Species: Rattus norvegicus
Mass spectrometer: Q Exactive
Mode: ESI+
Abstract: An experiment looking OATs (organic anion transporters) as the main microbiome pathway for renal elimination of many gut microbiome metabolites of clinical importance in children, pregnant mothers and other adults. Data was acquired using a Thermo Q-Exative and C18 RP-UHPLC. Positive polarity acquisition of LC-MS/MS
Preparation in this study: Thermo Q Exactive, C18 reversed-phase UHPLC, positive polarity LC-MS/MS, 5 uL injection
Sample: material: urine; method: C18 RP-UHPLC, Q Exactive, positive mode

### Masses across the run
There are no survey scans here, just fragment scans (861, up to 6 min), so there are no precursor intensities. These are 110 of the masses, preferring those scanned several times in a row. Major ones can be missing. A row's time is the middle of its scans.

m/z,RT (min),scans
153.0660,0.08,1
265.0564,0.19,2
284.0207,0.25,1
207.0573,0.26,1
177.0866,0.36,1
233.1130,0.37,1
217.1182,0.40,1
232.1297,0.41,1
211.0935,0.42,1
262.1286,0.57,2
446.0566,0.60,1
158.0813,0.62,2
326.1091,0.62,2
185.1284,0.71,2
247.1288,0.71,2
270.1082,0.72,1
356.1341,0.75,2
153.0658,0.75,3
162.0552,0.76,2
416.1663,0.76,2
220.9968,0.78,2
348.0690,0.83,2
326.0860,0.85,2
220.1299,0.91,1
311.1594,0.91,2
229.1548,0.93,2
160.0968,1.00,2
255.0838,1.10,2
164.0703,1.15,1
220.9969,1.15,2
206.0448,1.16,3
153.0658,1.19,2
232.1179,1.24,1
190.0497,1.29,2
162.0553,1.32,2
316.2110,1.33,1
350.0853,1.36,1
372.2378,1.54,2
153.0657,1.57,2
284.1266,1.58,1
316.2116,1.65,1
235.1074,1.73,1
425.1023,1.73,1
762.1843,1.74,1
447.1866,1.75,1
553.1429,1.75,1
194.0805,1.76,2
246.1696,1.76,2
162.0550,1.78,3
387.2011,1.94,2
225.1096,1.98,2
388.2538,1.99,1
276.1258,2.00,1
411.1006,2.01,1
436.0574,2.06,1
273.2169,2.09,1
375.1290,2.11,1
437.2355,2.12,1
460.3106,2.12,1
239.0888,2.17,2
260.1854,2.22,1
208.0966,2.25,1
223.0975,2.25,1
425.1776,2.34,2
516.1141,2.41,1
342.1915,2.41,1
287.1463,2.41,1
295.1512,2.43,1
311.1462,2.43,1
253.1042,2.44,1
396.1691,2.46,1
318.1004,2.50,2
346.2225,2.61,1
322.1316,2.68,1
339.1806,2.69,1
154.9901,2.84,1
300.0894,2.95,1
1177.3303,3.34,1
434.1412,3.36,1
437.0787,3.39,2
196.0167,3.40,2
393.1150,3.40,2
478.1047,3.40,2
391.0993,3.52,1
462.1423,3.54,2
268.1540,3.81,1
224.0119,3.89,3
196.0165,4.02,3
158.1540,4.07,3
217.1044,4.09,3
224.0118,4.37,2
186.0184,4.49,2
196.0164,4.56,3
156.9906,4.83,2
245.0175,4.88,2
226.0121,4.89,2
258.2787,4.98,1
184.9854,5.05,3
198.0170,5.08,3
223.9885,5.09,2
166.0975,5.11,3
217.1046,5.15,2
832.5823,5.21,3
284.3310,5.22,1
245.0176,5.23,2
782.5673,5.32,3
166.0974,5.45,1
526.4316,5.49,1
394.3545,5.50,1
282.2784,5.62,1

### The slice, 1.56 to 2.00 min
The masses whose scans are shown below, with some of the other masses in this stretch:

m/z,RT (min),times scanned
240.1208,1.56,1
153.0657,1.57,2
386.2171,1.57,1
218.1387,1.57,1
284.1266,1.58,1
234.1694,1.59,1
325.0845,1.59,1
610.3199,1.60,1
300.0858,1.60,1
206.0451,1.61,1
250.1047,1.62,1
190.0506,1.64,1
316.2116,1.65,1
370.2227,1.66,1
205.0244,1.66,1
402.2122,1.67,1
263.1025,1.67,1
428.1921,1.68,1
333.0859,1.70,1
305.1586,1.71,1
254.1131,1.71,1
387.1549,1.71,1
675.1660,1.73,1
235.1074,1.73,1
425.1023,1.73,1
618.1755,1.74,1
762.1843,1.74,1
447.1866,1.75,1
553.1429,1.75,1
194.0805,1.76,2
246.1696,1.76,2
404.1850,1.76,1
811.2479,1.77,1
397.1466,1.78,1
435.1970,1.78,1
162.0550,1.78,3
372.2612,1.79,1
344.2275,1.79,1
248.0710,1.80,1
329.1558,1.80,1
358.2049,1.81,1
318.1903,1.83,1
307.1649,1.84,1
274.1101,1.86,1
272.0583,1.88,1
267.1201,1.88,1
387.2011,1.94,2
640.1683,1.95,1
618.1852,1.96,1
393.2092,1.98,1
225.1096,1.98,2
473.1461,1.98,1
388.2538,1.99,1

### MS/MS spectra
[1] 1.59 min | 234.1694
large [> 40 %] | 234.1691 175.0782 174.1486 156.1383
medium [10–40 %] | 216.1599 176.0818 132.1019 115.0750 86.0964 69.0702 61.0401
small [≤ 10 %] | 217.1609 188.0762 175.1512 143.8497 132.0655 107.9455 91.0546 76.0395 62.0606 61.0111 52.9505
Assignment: Likely formula C11H23NO4 ([M+H]+, ion C11H24NO4+). Estimated probability 0.92.
Assigned peaks:
  62.0606 C2H8NO+
  69.0702 C5H9+
  76.0395 C2H6NO2+
  86.0964 C5H12N+
  91.0546 C7H7+
  115.0750 C6H11O2+
  132.0655 C5H10NO3+
  132.1019 C6H14NO2+
  156.1383 C9H18NO+ loss of C2H6O3
  174.1486 C9H20NO2+ loss of C2H4O2
  216.1599 C11H22NO3+ loss of H2O
  234.1691 C11H24NO4+ (precursor)

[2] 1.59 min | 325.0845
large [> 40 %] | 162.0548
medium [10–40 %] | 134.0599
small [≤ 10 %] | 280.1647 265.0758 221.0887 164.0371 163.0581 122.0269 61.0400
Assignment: Likely formula C14H16N2O5S ([M+H]+, ion C14H17N2O5S+). Estimated probability 0.92.
Assigned peaks:
  122.0269 C3H8NO2S+
  134.0599 C8H8NO+
  162.0548 C9H8NO2+

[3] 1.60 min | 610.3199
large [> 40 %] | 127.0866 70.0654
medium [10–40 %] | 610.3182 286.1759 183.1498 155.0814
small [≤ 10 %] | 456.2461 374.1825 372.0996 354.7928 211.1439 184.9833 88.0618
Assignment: Likely formula C27H43N7O9 ([M+H]+, ion C27H44N7O9+). Estimated probability 0.90.
Chance of each structure for C27H43N7O9 [M+H]+:
  CC(C)CC(NC(=O)C1CCCN1C(=O)CNC(=O)C1CC(O)CN1C(=O)C1CCCN1C(=O)CN)C(=O)NCC(=O)O (in silico): 18%
  not listed: 82%
Assigned peaks:
  70.0654 C4H8N+
  127.0866 C6H11N2O+
  155.0814 C7H11N2O2+
  183.1498 C10H19N2O+
  211.1439 C11H19N2O2+
  286.1759 C13H24N3O4+
  374.1825 C18H24N5O4+
  456.2461 C20H34N5O7+
  610.3182 C27H44N7O9+ (precursor)

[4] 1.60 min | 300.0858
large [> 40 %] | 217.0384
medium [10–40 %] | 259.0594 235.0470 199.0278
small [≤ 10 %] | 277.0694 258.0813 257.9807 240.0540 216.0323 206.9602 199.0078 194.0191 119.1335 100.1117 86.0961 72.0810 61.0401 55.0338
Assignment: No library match. Formula: undetermined. Small ions: 100.1117 C6H14N+, 72.0810 C4H10N+.

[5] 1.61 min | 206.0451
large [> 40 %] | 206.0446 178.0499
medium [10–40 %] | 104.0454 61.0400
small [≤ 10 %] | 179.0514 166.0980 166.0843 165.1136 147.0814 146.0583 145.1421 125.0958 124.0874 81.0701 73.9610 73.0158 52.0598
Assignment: Tentative composition C10H8NO4+. This spectrum alone may not be enough to confirm it. Estimated probability 0.81.
Chance of each structure for C10H7NO4 [M+H]+:
  xanthurenic acid, O=C(O)c1cc(O)c2cccc(O)c2n1: 26%
  6-hydroxykynurenic acid, O=C(O)c1cc(=O)c2cc(O)ccc2[nH]1: 3%
  (8-hydroxy-4-oxo-1H-quinolin-2-yl) formate, O=COc1cc(=O)c2cccc(O)c2[nH]1: 3%
  not listed: 68%
Assigned peaks:
  178.0499 C9H8NO3+ loss of CO
  206.0446 C10H8NO4+ (precursor)

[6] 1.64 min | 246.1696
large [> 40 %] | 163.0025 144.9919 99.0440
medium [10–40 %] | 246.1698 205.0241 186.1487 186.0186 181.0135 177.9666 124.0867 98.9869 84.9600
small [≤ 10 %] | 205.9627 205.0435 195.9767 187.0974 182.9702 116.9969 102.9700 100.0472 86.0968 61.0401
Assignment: Tentative composition C12H24NO4+. Some main peaks are unassigned, so the spectrum may be mixed.

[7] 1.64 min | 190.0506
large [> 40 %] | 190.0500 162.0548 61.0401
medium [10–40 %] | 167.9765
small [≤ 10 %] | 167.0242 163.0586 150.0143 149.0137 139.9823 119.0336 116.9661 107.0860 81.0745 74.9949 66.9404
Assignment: Tentative composition C10H8NO3+. This spectrum alone may not be enough to confirm it.

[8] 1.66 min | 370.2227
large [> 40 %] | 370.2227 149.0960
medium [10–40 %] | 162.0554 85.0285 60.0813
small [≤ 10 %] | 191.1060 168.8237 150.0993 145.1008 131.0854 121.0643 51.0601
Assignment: Lipid: CAR 12:3;O2 (C19H31NO6, [M+H]+). The places of the oxygens and of any double bond are not determined.
Assigned peaks:
  60.0813 C3H10N+
  85.0285 C4H5O2+
  121.0643 C8H9O+
  131.0854 C10H11+
  145.1008 C11H13+
  149.0960 C10H13O+
  162.0554 C9H8NO2+
  191.1060 C12H15O2+
  370.2227 C19H32NO6+ (precursor)

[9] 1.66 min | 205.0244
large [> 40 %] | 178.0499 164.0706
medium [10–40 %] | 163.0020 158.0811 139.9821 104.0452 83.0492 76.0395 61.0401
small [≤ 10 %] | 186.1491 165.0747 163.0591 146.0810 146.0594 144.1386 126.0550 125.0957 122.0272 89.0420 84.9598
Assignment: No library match. Formula: undetermined. Small ions: 126.0550 C6H8NO2+, 83.0492 C5H7O+.

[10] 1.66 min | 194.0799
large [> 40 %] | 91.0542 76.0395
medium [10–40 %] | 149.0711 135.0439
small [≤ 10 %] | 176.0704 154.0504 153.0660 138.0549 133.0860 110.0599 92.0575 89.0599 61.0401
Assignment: C10H11NO3, seen as [M+H]+; assigned to Phenylacetylglycine, O=C(O)CNC(=O)Cc1ccccc1. Estimated probability 0.90. Likely class: Carboxylic acids and derivatives.
Chance of each structure for C10H11NO3 [M+H]+:
  Phenylacetylglycine, O=C(O)CNC(=O)Cc1ccccc1: 90%
  not listed: 10%
Assigned peaks:
  76.0395 C2H6NO2+
  89.0599 C4H9O2+
  91.0542 C7H7+ benzyl/tropylium
  110.0599 C6H8NO+ loss of C4H4O2
  135.0439 C8H7O2+ loss of C2H5NO
  138.0549 C7H8NO2+ loss of C3H4O
  154.0504 C7H8NO3+ loss of C3H4

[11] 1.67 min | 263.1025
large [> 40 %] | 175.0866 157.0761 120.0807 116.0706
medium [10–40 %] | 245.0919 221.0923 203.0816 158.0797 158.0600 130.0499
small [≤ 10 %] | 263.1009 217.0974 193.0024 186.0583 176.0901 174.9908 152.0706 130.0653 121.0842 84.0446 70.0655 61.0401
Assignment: Ion formula C13H15N2O4+; adduct and structure open. Estimated probability 0.92.
Chance of each structure for C13H14N2O4 [M+H]+:
  CC(=O)N1C(C(=O)O)CC2(O)c3ccccc3NC12: 15%
  not listed: 85%
Assigned peaks:
  70.0655 C4H8N+
  84.0446 C4H6NO+
  116.0706 C5H10NO2+
  120.0807 C8H10N+
  130.0499 C5H8NO3+
  130.0653 C9H8N+
  152.0706 C8H10NO2+
  157.0761 C10H9N2+
  158.0600 C10H8NO+
  175.0866 C10H11N2O+ loss of C3H4O3
  203.0816 C11H11N2O2+ loss of C2H4O2
  217.0974 C12H13N2O2+ loss of CH2O2
  221.0923 C11H13N2O3+ loss of C2H2O
  245.0919 C13H13N2O3+ loss of H2O
  263.1009 C13H15N2O4+ (precursor)

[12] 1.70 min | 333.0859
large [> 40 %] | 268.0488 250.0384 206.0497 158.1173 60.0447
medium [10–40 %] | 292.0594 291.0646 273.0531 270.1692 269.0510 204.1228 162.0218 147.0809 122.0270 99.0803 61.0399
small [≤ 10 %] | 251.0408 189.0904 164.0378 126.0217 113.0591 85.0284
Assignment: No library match. Formula: undetermined. Small ions: 158.1173 C8H16NO2+, 99.0803 C6H11O+, 85.0284 C4H5O2+, 60.0447 C2H6NO+.

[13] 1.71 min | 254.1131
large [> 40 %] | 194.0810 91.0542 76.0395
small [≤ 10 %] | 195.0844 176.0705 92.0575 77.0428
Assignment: Level 4: C11H15N3O4 | [M+H]+.
Assigned peaks:
  76.0395 C2H6NO2+
  91.0542 C7H7+
  194.0810 C10H12NO3+ loss of CH4N2O

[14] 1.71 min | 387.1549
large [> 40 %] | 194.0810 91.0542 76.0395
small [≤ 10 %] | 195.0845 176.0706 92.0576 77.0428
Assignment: Comes out with scan 10, and the two masses fit one molecule, C10H11NO3, as [M+H]+ there and [2M+H]+ here. The ion is then C20H23N2O6+.
Assigned peaks:
  76.0395 C2H6NO2+
  91.0542 C7H7+
  194.0810 C10H12NO3+

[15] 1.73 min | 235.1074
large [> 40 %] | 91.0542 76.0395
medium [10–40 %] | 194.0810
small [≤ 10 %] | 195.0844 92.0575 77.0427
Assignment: Ion formula C12H15N2O3+; adduct and structure open. Estimated probability 0.98.
Assigned peaks:
  76.0395 C2H6NO2+
  91.0542 C7H7+
  194.0810 C10H12NO3+ loss of C2H3N

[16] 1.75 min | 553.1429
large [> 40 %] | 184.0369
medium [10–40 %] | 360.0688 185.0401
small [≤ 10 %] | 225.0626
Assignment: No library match. Candidate ion formulas, none certain: C25H26N2NaO11+ 0.47.

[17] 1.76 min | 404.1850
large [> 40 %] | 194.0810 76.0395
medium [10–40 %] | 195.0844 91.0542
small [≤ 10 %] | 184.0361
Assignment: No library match. Candidate ion formulas, none certain: C17H30N3O6S+ 0.38. Small ions: 91.0542 C7H7+, 76.0395 C2H6NO2+. Often a marker: 91.0542 (benzyl or tropylium); isomers are possible.

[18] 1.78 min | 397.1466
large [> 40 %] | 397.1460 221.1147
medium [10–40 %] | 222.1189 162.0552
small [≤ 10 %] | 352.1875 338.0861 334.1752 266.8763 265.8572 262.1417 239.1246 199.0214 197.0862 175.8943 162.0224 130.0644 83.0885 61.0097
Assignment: Likely formula C17H26O9 ([M+Na]+, ion C17H26NaO9+). Another ion of the same compound would help confirm this. Estimated probability 0.87.
Assigned peaks:
  199.0214 C6H8NaO6+
  221.1147 C11H18NaO3+
  397.1460 C17H26NaO9+ (precursor)

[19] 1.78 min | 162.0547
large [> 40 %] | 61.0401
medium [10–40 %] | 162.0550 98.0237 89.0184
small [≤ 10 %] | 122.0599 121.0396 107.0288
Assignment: Ion formula C9H8NO2+; adduct and structure open. Another ion of the same compound would help confirm this. Some main peaks are unassigned, so the spectrum may be mixed.

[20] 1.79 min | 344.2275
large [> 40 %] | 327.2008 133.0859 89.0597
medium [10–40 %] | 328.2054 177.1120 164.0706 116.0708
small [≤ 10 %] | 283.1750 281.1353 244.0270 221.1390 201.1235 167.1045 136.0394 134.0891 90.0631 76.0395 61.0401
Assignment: Ion formula C14H34NO8+; adduct and structure open. Estimated probability 1.00.
Assigned peaks:
  89.0597 C4H9O2+
  133.0859 C6H13O3+
  164.0706 C9H10NO2+
  177.1120 C8H17O4+
  327.2008 C14H31O8+ loss of NH3

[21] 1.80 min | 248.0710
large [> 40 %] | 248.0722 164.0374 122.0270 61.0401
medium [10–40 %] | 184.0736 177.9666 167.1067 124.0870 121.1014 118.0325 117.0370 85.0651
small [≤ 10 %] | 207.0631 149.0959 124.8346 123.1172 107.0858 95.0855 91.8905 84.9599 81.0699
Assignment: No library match. Formula: undetermined. Small ions: 124.0870 C6H10N3+, 95.0855 C7H11+, 85.0651 C5H9O+, 81.0699 C6H9+.

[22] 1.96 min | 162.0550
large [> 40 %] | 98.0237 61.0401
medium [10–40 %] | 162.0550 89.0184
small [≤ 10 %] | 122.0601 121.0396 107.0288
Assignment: Ion formula C9H8NO2+; adduct and structure open. Another ion of the same compound would help confirm this. Some main peaks are unassigned, so the spectrum may be mixed.

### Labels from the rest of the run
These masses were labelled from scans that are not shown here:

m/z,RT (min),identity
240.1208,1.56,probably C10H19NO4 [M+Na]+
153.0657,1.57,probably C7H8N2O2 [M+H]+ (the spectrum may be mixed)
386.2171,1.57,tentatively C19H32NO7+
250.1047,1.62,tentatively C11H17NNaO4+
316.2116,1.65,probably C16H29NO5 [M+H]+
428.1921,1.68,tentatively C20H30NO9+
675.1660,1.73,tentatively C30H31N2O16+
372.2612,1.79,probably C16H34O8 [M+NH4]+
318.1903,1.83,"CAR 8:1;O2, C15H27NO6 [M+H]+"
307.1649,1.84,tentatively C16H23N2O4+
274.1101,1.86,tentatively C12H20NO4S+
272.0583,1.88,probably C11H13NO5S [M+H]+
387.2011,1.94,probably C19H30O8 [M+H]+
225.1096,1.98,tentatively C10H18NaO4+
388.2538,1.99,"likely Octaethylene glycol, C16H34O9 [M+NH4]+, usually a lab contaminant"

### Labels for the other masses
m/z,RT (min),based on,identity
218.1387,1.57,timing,probably [M+H]+ of the molecule that gives 240.1208 (C10H19NO4)
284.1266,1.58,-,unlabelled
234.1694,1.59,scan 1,probably C11H23NO4 [M+H]+
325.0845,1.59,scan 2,probably C14H16N2O5S [M+H]+
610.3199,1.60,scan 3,probably C27H43N7O9 [M+H]+
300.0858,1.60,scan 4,unlabelled
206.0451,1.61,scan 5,tentatively C10H8NO4+
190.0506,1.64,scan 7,tentatively C10H8NO3+
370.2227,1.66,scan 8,"CAR 12:3;O2, C19H31NO6 [M+H]+"
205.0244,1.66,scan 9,unlabelled
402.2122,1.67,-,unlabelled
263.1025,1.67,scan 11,C13H15N2O4+
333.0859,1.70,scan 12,unlabelled
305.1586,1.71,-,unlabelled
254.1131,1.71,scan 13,probably C11H15N3O4 [M+H]+
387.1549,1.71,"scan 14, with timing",probably [2M+H]+ of the molecule that gives 194.0805 (Phenylacetylglycine)
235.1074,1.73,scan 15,C12H15N2O3+
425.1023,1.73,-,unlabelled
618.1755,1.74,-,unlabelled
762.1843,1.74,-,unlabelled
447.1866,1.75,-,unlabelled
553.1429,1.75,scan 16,unlabelled
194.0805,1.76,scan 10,"Phenylacetylglycine, C10H11NO3 [M+H]+"
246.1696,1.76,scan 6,tentatively C12H24NO4+ (the spectrum may be mixed)
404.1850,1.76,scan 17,unlabelled
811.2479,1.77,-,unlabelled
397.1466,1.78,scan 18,probably C17H26O9 [M+Na]+
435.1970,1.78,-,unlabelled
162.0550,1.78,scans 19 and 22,probably C9H8NO2+ (the spectrum may be mixed)
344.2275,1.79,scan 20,C14H34NO8+
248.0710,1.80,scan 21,unlabelled
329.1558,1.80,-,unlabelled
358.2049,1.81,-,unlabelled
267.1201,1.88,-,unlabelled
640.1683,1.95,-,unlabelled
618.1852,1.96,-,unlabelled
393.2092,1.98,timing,"probably [M+Na]+ of the molecule that gives 388.2538 (likely Octaethylene glycol), usually a lab contaminant"
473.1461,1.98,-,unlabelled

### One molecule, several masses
- At 1.56 min, 2 masses probably come from one molecule, C10H19NO4: 240.1208 [M+Na]+ and 218.1387 [M+H]+.
- At 1.76 min, 2 masses probably come from one molecule, Phenylacetylglycine (C10H11NO3): 194.0805 [M+H]+ and 387.1549 [2M+H]+.
- At 1.99 min, 2 masses probably come from one molecule, likely Octaethylene glycol (C16H34O9), usually a lab contaminant: 388.2538 [M+NH4]+ and 393.2092 [M+Na]+.